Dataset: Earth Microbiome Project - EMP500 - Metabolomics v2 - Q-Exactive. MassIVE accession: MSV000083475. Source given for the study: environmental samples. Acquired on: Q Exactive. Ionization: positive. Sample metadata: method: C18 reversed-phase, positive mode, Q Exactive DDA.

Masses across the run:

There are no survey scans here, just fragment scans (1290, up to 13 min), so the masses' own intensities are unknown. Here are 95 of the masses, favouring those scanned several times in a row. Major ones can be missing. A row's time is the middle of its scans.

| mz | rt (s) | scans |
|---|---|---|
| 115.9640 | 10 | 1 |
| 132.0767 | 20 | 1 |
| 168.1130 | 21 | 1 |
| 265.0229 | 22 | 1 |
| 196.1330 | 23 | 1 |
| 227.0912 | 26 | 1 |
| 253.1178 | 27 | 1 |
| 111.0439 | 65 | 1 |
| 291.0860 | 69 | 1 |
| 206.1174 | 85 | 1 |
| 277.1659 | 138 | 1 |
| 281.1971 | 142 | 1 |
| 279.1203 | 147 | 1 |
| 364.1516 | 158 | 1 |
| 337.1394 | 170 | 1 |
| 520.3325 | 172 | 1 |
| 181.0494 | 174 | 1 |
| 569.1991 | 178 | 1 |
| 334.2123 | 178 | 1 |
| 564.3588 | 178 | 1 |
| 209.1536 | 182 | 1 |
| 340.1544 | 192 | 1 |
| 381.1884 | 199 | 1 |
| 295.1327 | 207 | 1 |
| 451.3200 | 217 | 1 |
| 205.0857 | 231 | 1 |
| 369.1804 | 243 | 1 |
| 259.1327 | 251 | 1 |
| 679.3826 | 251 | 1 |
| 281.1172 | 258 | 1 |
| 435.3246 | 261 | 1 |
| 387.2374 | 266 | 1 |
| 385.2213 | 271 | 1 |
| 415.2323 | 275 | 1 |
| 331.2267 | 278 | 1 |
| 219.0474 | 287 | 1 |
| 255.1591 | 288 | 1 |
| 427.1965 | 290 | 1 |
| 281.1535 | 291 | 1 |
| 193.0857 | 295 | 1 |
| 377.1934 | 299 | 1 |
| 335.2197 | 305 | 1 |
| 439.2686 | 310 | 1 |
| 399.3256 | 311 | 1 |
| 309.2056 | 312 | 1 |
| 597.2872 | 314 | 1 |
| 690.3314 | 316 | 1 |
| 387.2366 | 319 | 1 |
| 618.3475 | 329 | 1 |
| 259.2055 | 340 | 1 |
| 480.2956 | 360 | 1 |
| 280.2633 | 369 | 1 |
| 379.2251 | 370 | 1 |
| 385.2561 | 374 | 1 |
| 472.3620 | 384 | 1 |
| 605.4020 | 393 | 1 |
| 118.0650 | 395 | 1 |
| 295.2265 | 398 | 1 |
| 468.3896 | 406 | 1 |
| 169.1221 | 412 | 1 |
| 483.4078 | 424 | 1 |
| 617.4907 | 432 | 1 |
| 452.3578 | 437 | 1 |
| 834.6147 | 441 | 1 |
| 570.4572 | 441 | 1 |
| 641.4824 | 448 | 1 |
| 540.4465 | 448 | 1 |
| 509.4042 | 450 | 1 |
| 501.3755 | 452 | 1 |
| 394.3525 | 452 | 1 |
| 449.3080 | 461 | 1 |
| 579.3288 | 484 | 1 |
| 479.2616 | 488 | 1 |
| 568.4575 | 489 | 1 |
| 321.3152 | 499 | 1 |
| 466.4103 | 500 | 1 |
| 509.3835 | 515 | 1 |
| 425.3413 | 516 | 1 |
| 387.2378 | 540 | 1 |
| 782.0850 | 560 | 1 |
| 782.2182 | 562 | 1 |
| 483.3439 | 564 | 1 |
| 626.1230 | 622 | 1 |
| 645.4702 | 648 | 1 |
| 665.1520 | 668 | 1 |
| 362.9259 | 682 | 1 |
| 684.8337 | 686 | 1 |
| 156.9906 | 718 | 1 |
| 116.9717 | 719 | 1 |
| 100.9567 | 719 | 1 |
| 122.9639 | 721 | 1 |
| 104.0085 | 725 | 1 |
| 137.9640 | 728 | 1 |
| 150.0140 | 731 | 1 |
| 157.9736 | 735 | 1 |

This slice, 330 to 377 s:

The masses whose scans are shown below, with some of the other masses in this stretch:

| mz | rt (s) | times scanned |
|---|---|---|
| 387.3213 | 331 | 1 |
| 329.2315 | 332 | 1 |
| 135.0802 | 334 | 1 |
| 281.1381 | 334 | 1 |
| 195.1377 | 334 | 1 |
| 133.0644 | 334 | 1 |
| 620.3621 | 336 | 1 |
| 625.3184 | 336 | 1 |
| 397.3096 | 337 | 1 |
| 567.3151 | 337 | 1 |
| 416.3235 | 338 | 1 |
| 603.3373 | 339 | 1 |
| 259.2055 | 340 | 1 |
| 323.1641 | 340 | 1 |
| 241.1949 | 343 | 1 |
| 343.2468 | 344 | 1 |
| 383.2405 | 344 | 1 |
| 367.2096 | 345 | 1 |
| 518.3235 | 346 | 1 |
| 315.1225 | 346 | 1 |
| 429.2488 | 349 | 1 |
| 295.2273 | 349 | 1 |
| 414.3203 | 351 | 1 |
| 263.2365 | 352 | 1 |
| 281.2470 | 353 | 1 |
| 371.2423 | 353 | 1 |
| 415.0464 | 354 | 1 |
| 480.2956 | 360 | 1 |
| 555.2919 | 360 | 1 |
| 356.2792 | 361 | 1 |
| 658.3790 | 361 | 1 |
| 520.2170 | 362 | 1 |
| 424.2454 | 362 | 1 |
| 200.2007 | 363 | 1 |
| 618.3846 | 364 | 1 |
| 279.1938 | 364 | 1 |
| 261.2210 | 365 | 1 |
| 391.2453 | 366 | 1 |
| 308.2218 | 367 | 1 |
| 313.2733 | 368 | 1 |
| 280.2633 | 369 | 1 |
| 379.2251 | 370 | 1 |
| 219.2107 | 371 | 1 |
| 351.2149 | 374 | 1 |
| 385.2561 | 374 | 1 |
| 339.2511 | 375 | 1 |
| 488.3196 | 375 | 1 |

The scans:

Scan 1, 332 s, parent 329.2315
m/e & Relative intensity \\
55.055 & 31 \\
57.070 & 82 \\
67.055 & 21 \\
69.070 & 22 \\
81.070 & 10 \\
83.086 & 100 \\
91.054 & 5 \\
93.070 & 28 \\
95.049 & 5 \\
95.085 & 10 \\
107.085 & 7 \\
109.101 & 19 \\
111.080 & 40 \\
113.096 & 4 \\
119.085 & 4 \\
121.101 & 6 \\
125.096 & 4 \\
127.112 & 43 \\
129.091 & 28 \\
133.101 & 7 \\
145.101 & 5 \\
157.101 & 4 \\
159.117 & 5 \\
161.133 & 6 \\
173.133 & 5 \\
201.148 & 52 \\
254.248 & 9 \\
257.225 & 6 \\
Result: Best ion formula, uncertain: C18H33O5+. Confidence 0.81.
Fragment ions: 55.055: C4H7+; 57.070: C4H9+; 67.055: C5H7+; 69.070: C5H9+; 81.070: C6H9+; 83.086: C6H11+; 91.054: C7H7+; 93.070: C7H9+; 95.049: C6H7O+; 95.085: C7H11+; 107.085: C8H11+; 109.101: C8H13+; 111.080: C7H11O+; 113.096: C7H13O+; 119.085: C9H11+; 121.101: C9H13+; 125.096: C8H13O+; 127.112: C8H15O+; 129.091: C7H13O2+; 133.101: C10H13+; 145.101: C11H13+; 157.101: C12H13+; 159.117: C12H15+; 161.133: C12H17+; 173.133: C13H17+; 201.148: C11H21O3+

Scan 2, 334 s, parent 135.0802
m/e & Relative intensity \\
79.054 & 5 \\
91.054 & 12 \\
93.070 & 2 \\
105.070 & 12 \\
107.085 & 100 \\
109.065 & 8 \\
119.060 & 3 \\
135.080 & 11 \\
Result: The ion is C9H11O+. Confidence 1.00. Class: Benzene and substituted derivatives.
Fragment ions: 79.054: C6H7+ (loss of C3H4O); 91.054: C7H7+ (loss of C2H4O); 105.070: C8H9+ (loss of CH2O); 107.085: C8H11+ (loss of CO); 109.065: C7H9O+ (loss of C2H2); 135.080: C9H11O+ precursor

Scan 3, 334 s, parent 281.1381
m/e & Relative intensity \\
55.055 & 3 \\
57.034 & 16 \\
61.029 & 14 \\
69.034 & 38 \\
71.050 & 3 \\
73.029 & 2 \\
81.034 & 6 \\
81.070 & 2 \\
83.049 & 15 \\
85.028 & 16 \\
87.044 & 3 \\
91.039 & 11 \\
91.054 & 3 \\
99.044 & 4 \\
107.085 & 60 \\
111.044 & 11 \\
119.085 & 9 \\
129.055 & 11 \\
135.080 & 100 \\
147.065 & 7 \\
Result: The ion is C15H21O5+. Confidence 1.00.
Ranked candidates for C15H22O6 [M+H-H2O]+: 27% Cc1ccc(C2OC(CO)C(O)C(C(O)CO)O2)cc1C; 9% Cc1ccc(C2OCC(O)C(C(O)C(O)CO)O2)cc1C; 7% Cc1ccc(C2OCC(O)C(C(O)C(O)CO)O2)c(C)c1; 57% other
Fragment ions: 57.034: C3H5O+; 61.029: C2H5O2+; 69.034: C4H5O+; 81.034: C5H5O+; 83.049: C5H7O+; 85.028: C4H5O2+; 91.039: C3H7O3+; 107.085: C8H11+; 111.044: C6H7O2+; 119.085: C9H11+; 129.055: C6H9O3+; 135.080: C9H11O+; 147.065: C6H11O4+

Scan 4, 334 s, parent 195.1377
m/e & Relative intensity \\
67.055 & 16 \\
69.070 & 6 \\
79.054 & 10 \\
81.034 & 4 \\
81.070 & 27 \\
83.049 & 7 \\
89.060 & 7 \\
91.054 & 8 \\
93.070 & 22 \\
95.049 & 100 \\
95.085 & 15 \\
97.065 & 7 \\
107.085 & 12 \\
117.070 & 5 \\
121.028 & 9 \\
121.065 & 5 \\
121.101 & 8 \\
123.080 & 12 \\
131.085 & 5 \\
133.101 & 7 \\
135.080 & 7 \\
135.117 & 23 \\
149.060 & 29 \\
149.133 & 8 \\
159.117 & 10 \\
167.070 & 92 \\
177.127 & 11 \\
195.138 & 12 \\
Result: The ion is C12H19O2+. Confidence 1.00.
Fragment ions: 67.055: C5H7+; 69.070: C5H9+; 79.054: C6H7+; 81.034: C5H5O+; 81.070: C6H9+; 83.049: C5H7O+; 91.054: C7H7+; 93.070: C7H9+; 95.049: C6H7O+; 95.085: C7H11+; 97.065: C6H9O+ (loss of C6H10O); 107.085: C8H11+ (loss of C4H8O2); 117.070: C9H9+; 121.065: C8H9O+ (loss of C4H10O); 121.101: C9H13+ (loss of C3H6O2); 123.080: C8H11O+ (loss of C4H8O); 131.085: C10H11+; 133.101: C10H13+ (loss of C2H6O2); 135.080: C9H11O+ (loss of C3H8O); 135.117: C10H15+ (loss of C2H4O2); 149.133: C11H17+ (loss of CH2O2); 159.117: C12H15+ (loss of 2 H2O); 177.127: C12H17O+ (loss of H2O); 195.138: C12H19O2+ precursor

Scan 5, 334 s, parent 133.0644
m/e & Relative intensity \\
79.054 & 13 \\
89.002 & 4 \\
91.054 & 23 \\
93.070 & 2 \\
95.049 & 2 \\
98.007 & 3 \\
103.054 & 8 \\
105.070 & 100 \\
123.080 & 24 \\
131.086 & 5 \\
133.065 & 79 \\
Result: The ion is C9H9O+. Confidence 1.00. Class: Benzene and substituted derivatives.
Fragment ions: 79.054: C6H7+ (loss of C3H2O); 91.054: C7H7+ (loss of C2H2O); 103.054: C8H7+ (loss of CH2O); 105.070: C8H9+ (loss of CO); 133.065: C9H9O+ precursor

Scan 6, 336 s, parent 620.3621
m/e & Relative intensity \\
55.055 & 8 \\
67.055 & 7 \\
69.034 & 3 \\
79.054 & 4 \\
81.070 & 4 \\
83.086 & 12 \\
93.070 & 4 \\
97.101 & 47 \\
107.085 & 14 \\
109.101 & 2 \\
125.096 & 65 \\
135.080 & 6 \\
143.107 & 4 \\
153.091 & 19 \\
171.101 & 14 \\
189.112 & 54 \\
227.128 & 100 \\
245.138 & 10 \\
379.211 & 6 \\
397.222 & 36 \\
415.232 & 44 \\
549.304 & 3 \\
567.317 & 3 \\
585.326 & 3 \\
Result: Best ion formula, uncertain: C30H54NO12+.
Fragment ions: 55.055: C4H7+; 67.055: C5H7+; 79.054: C6H7+; 83.086: C6H11+; 97.101: C7H13+; 107.085: C8H11+; 125.096: C8H13O+; 135.080: C9H11O+; 143.107: C8H15O2+; 153.091: C9H13O2+; 171.101: C9H15O3+; 189.112: C9H17O4+; 227.128: C12H19O4+; 245.138: C12H21O5+; 397.222: C21H33O7+; 415.232: C21H35O8+

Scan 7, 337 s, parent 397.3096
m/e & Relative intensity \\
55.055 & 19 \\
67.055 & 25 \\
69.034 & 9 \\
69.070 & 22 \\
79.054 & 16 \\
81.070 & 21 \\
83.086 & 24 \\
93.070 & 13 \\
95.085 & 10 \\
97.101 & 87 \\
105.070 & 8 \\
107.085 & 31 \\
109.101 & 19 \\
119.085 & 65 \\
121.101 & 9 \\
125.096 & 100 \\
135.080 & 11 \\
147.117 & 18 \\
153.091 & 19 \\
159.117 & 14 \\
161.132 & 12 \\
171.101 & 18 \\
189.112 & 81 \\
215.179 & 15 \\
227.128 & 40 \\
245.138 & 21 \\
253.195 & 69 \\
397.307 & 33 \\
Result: The ion is C27H41O2+. Confidence 1.00.
Fragment ions: 55.055: C4H7+; 67.055: C5H7+; 69.034: C4H5O+; 69.070: C5H9+; 79.054: C6H7+; 81.070: C6H9+; 83.086: C6H11+; 93.070: C7H9+; 95.085: C7H11+; 97.101: C7H13+; 105.070: C8H9+; 107.085: C8H11+; 109.101: C8H13+; 119.085: C9H11+; 121.101: C9H13+; 125.096: C8H13O+; 135.080: C9H11O+; 147.117: C11H15+; 153.091: C9H13O2+; 159.117: C12H15+; 161.132: C12H17+; 215.179: C16H23+; 253.195: C19H25+; 397.307: C27H41O2+ precursor

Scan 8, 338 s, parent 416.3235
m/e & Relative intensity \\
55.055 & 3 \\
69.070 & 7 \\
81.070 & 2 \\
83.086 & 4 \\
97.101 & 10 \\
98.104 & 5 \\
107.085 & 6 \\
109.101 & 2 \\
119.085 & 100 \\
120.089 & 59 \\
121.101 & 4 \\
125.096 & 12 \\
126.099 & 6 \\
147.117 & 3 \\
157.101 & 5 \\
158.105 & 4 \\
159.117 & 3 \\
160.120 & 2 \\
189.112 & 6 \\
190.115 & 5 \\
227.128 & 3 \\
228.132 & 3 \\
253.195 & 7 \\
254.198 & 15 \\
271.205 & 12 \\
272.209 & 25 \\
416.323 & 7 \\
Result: The ion is C27H43O3+. What was isolated is the M+1 isotope of that ion. Confidence 0.97.

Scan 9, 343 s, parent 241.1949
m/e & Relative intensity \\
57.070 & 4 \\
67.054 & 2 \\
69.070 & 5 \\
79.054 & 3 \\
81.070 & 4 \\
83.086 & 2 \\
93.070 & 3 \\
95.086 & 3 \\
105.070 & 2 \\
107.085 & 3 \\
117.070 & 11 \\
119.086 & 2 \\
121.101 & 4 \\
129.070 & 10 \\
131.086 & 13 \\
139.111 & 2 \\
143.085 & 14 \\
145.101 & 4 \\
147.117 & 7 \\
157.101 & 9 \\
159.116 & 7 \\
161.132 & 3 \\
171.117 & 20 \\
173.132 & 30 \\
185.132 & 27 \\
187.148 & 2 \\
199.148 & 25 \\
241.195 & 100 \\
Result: The ion is C18H25+. Confidence 0.99.
Fragment ions: 57.070: C4H9+; 67.054: C5H7+; 69.070: C5H9+; 79.054: C6H7+; 81.070: C6H9+; 83.086: C6H11+; 93.070: C7H9+; 95.086: C7H11+; 105.070: C8H9+; 107.085: C8H11+; 117.070: C9H9+; 119.086: C9H11+; 121.101: C9H13+; 129.070: C10H9+; 131.086: C10H11+; 143.085: C11H11+ (loss of C7H14); 145.101: C11H13+ (loss of C7H12); 147.117: C11H15+ (loss of C7H10); 157.101: C12H13+ (loss of C6H12); 159.116: C12H15+ (loss of C6H10); 161.132: C12H17+ (loss of C6H8); 171.117: C13H15+ (loss of C5H10); 173.132: C13H17+ (loss of C5H8); 185.132: C14H17+ (loss of C4H8); 187.148: C14H19+ (loss of C4H6); 199.148: C15H19+ (loss of C3H6); 241.195: C18H25+ precursor

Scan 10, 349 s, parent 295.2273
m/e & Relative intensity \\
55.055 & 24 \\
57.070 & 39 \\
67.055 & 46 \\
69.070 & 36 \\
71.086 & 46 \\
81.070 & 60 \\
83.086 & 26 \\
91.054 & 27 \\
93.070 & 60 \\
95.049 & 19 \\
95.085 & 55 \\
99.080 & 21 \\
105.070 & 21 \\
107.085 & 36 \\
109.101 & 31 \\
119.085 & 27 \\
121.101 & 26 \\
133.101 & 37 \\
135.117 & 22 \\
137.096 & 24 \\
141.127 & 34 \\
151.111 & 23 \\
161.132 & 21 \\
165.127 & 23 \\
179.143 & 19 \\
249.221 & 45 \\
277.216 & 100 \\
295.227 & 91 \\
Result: Lipid FA 18:3;O (C18H30O3, [M+H]+), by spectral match. (fatty acid).
Fragment ions: 55.055: C4H7+; 57.070: C4H9+; 67.055: C5H7+; 69.070: C5H9+; 71.086: C5H11+; 81.070: C6H9+; 83.086: C6H11+; 91.054: C7H7+; 93.070: C7H9+; 95.049: C6H7O+; 95.085: C7H11+; 99.080: C6H11O+; 105.070: C8H9+; 107.085: C8H11+; 109.101: C8H13+; 119.085: C9H11+; 121.101: C9H13+; 133.101: C10H13+; 135.117: C10H15+; 137.096: C9H13O+; 151.111: C10H15O+; 161.132: C12H17+; 165.127: C11H17O+; 179.143: C12H19O+; 277.216: C18H29O2+ (loss of H2O); 295.227: C18H31O3+ precursor

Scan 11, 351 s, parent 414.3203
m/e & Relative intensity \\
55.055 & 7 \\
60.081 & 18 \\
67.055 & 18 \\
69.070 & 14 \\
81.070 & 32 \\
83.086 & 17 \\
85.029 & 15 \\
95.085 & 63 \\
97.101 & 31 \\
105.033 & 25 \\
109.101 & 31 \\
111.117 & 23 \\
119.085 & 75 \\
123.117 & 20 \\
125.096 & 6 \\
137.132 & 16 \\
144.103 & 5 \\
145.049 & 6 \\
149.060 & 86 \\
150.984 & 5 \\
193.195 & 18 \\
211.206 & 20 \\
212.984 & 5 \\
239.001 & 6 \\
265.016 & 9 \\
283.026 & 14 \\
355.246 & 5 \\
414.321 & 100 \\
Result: The ion is C23H44NO5+. Confidence 1.00.
Fragment ions: 55.055: C4H7+; 60.081: C3H10N+; 67.055: C5H7+; 69.070: C5H9+; 81.070: C6H9+; 83.086: C6H11+; 85.029: C4H5O2+; 95.085: C7H11+; 97.101: C7H13+; 105.033: C7H5O+; 109.101: C8H13+; 111.117: C8H15+; 119.085: C9H11+; 123.117: C9H15+; 125.096: C8H13O+; 137.132: C10H17+; 144.103: C7H14NO2+; 145.049: C6H9O4+; 149.060: C9H9O2+; 193.195: C14H25+; 211.206: C14H27O+; 414.321: C23H44NO5+ precursor

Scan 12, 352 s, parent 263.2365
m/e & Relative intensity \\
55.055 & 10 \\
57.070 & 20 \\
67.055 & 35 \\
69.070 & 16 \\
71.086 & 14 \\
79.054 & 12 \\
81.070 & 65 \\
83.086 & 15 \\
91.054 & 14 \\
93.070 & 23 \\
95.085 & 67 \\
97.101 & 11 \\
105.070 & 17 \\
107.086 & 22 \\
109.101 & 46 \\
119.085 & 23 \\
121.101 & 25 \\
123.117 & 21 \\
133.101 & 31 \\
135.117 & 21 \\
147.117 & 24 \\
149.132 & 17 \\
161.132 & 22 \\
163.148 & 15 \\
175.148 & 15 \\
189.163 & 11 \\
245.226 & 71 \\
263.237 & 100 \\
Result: The ion is C18H31O+. Confidence 1.00. Class: Fatty Acyls.
Fragment ions: 55.055: C4H7+; 57.070: C4H9+; 67.055: C5H7+; 69.070: C5H9+; 71.086: C5H11+; 79.054: C6H7+; 81.070: C6H9+; 83.086: C6H11+; 91.054: C7H7+; 93.070: C7H9+; 95.085: C7H11+; 97.101: C7H13+; 105.070: C8H9+; 107.086: C8H11+; 109.101: C8H13+; 119.085: C9H11+; 121.101: C9H13+; 123.117: C9H15+; 133.101: C10H13+; 135.117: C10H15+; 147.117: C11H15+; 149.132: C11H17+; 161.132: C12H17+; 163.148: C12H19+; 175.148: C13H19+ (loss of C5H12O); 189.163: C14H21+ (loss of C4H10O); 245.226: C18H29+ (loss of H2O); 263.237: C18H31O+ precursor

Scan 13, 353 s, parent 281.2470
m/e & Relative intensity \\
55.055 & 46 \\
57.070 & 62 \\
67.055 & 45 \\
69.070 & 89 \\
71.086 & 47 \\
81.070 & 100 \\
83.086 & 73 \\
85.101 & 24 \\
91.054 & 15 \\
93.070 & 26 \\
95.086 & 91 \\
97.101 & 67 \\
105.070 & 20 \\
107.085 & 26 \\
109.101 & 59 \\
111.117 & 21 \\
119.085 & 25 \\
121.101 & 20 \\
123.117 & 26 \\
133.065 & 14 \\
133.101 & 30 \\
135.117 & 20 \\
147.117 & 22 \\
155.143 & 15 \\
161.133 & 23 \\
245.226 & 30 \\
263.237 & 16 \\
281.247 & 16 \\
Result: The ion is C18H33O2+. Confidence 1.00. Class: Fatty Acyls.
Fragment ions: 55.055: C4H7+; 57.070: C4H9+; 67.055: C5H7+; 69.070: C5H9+; 71.086: C5H11+; 81.070: C6H9+; 83.086: C6H11+; 85.101: C6H13+; 91.054: C7H7+; 93.070: C7H9+; 95.086: C7H11+; 97.101: C7H13+; 105.070: C8H9+; 107.085: C8H11+; 109.101: C8H13+; 111.117: C8H15+; 119.085: C9H11+; 121.101: C9H13+; 123.117: C9H15+; 133.101: C10H13+; 135.117: C10H15+; 147.117: C11H15+; 155.143: C10H19O+; 245.226: C18H29+ (loss of 2 H2O); 263.237: C18H31O+ (loss of H2O); 281.247: C18H33O2+ precursor

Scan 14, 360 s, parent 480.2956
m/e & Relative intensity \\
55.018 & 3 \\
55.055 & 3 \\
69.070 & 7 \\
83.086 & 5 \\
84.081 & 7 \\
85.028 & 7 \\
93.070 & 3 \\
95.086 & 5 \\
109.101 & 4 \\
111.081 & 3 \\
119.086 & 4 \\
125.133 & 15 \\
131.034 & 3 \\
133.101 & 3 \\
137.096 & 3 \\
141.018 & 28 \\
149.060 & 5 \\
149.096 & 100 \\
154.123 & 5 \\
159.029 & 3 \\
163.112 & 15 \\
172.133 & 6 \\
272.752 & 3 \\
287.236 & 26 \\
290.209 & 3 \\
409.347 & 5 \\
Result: C26H42NO7+; most likely C26H38O7 as [M+NH4]+. No structure assigned. Confidence 0.77.
Fragment ions: 69.070: C5H9+; 83.086: C6H11+; 85.028: C4H5O2+; 95.086: C7H11+; 109.101: C8H13+; 125.133: C9H17+; 141.018: C6H5O4+; 149.060: C9H9O2+; 149.096: C10H13O+; 154.123: C9H16NO+; 163.112: C11H15O+; 172.133: C9H18NO2+; 287.236: C20H31O+

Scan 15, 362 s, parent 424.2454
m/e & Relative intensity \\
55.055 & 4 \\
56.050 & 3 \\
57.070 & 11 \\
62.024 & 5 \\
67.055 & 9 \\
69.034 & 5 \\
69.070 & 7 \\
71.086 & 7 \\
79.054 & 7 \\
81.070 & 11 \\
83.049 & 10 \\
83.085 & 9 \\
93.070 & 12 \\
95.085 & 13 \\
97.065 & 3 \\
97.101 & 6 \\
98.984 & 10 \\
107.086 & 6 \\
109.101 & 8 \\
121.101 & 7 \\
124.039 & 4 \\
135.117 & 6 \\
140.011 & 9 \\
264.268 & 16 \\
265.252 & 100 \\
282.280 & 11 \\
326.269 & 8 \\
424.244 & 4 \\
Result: Best ion formula, uncertain: C24H35NNaO4+. This ion alone may not settle the call. Confidence 0.68.
Fragment ions: 57.070: C4H9+; 62.024: CH4NO2+; 67.055: C5H7+; 69.034: C4H5O+; 69.070: C5H9+; 71.086: C5H11+; 79.054: C6H7+; 81.070: C6H9+; 83.049: C5H7O+; 83.085: C6H11+; 93.070: C7H9+; 95.085: C7H11+; 97.101: C7H13+; 107.086: C8H11+; 109.101: C8H13+; 121.101: C9H13+; 124.039: C6H6NO2+; 135.117: C10H15+; 265.252: C18H33O+; 424.244: C24H35NNaO4+ precursor

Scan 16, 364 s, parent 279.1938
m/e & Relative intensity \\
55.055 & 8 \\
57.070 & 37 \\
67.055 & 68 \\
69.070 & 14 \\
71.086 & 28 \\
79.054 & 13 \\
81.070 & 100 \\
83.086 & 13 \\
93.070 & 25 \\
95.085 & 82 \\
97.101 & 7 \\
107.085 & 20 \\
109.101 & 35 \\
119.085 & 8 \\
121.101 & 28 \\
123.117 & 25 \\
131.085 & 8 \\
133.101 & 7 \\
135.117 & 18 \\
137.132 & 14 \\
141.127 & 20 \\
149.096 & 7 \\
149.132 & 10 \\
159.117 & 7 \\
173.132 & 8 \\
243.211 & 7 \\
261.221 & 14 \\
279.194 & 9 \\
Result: Best ion formula, uncertain: C15H28NaO3+. This ion alone may not settle the call. Confidence 0.83.
Fragment ions: 55.055: C4H7+; 57.070: C4H9+; 67.055: C5H7+; 69.070: C5H9+; 71.086: C5H11+; 79.054: C6H7+; 81.070: C6H9+; 83.086: C6H11+; 93.070: C7H9+; 95.085: C7H11+; 97.101: C7H13+; 107.085: C8H11+; 109.101: C8H13+; 119.085: C9H11+; 121.101: C9H13+; 123.117: C9H15+; 131.085: C10H11+; 133.101: C10H13+; 135.117: C10H15+; 137.132: C10H17+; 141.127: C9H17O+; 149.096: C10H13O+; 149.132: C11H17+; 159.117: C12H15+; 173.132: C13H17+; 279.194: C15H28NaO3+ precursor

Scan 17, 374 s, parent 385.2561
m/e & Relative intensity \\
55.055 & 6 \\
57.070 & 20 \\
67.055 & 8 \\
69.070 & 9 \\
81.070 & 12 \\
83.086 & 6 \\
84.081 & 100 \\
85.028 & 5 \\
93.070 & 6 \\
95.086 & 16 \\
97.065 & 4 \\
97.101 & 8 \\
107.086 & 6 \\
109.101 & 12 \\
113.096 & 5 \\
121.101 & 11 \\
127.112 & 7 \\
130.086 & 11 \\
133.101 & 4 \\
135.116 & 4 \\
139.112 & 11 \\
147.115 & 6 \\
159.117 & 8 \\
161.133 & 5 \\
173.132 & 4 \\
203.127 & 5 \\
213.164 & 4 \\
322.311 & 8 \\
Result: Fragments with one fitting formula: 161.133 C12H17+, 159.117 C12H15+, 139.112 C9H15O+, 130.086 C6H12NO2+, 127.112 C8H15O+, 121.101 C9H13+, 109.101 C8H13+, 107.086 C8H11+, 97.101 C7H13+, 95.086 C7H11+, 93.070 C7H9+, 84.081 C5H10N+, 83.086 C6H11+, 81.070 C6H9+, 69.070 C5H9+, 67.055 C5H7+, 57.070 C4H9+, 55.055 C4H7+. Often a marker: 84.081 (lysine or pipecolate immonium); isomers are possible.

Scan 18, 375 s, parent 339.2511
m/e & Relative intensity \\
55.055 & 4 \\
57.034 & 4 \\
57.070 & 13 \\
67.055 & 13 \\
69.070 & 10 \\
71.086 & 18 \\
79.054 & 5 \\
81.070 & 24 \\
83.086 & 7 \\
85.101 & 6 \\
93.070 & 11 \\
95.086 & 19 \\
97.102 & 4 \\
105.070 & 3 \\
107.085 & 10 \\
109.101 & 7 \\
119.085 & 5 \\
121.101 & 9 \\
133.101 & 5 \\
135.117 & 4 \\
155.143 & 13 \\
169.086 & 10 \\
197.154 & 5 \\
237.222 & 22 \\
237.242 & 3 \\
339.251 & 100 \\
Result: Tentatively the lipid MG 15:0 (C18H36O4, [M+Na]+). This ion alone may not settle the call. Confidence 0.56.
Fragment ions: 55.055: C4H7+; 57.034: C3H5O+; 57.070: C4H9+; 67.055: C5H7+; 69.070: C5H9+; 71.086: C5H11+; 79.054: C6H7+; 81.070: C6H9+; 83.086: C6H11+; 85.101: C6H13+; 93.070: C7H9+; 95.086: C7H11+; 97.102: C7H13+; 105.070: C8H9+; 107.085: C8H11+; 109.101: C8H13+; 119.085: C9H11+; 121.101: C9H13+; 133.101: C10H13+; 135.117: C10H15+; 155.143: C10H19O+; 197.154: C12H21O2+; 339.251: C18H36NaO4+ precursor

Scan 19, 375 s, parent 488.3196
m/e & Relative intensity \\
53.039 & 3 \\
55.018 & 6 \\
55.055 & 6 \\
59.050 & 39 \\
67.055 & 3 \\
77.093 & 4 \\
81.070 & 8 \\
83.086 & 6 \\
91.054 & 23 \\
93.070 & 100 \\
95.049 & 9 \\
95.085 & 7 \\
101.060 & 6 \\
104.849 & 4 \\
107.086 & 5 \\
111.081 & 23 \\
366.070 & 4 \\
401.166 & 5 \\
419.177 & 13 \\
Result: Fragments with one fitting formula: 111.081 C7H11O+, 107.086 C8H11+, 101.060 C5H9O2+, 95.085 C7H11+, 95.049 C6H7O+, 93.070 C7H9+, 91.054 C7H7+, 83.086 C6H11+, 81.070 C6H9+, 55.018 C3H3O+. Often a marker: 91.054 (benzyl or tropylium); isomers are possible.

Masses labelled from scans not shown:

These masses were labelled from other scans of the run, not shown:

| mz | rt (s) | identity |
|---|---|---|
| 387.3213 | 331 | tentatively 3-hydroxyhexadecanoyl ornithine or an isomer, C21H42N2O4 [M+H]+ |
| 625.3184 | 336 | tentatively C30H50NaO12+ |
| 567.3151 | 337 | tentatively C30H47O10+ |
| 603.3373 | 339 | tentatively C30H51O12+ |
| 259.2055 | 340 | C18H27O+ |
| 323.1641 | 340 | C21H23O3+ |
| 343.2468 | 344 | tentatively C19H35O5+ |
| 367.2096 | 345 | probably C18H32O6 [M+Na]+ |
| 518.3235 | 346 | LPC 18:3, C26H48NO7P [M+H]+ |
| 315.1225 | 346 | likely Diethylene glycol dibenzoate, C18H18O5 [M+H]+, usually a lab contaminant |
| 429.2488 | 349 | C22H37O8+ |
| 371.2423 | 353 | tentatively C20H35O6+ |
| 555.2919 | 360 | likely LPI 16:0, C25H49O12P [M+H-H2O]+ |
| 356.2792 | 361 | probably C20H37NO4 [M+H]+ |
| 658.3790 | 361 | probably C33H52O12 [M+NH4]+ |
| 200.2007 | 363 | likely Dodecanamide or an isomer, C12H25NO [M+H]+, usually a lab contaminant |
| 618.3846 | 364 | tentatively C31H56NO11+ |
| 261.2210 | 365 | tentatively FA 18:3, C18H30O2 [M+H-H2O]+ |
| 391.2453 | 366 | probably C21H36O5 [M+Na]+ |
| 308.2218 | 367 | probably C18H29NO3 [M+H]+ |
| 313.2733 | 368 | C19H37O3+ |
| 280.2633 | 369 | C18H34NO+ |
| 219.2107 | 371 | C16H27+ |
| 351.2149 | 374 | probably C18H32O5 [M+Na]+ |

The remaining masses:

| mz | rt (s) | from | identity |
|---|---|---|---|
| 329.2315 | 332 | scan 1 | tentatively C18H33O5+ |
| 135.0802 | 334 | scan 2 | C9H11O+ |
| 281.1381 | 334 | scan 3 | C15H21O5+ |
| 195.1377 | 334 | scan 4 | C12H19O2+ |
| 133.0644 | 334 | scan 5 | C9H9O+ |
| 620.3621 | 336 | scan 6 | tentatively C30H54NO12+ |
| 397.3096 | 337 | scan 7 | C27H41O2+ |
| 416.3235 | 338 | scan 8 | perhaps an isotope peak of C27H43O3+ |
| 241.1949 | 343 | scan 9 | C18H25+ |
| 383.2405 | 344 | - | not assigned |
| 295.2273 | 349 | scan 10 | putatively FA 18:3;O, C18H30O3 [M+H]+ |
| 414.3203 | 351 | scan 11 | C23H44NO5+ |
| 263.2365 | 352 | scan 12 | C18H31O+ |
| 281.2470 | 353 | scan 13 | C18H33O2+ |
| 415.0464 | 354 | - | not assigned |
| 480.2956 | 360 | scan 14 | probably C26H38O7 [M+NH4]+ |
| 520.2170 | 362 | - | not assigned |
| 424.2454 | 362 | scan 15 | tentatively C24H35NNaO4+ |
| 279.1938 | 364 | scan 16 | tentatively C15H28NaO3+ |
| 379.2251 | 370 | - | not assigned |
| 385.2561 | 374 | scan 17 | not assigned |
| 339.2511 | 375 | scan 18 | tentatively MG 15:0, C18H36O4 [M+Na]+ |
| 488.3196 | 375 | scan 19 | not assigned |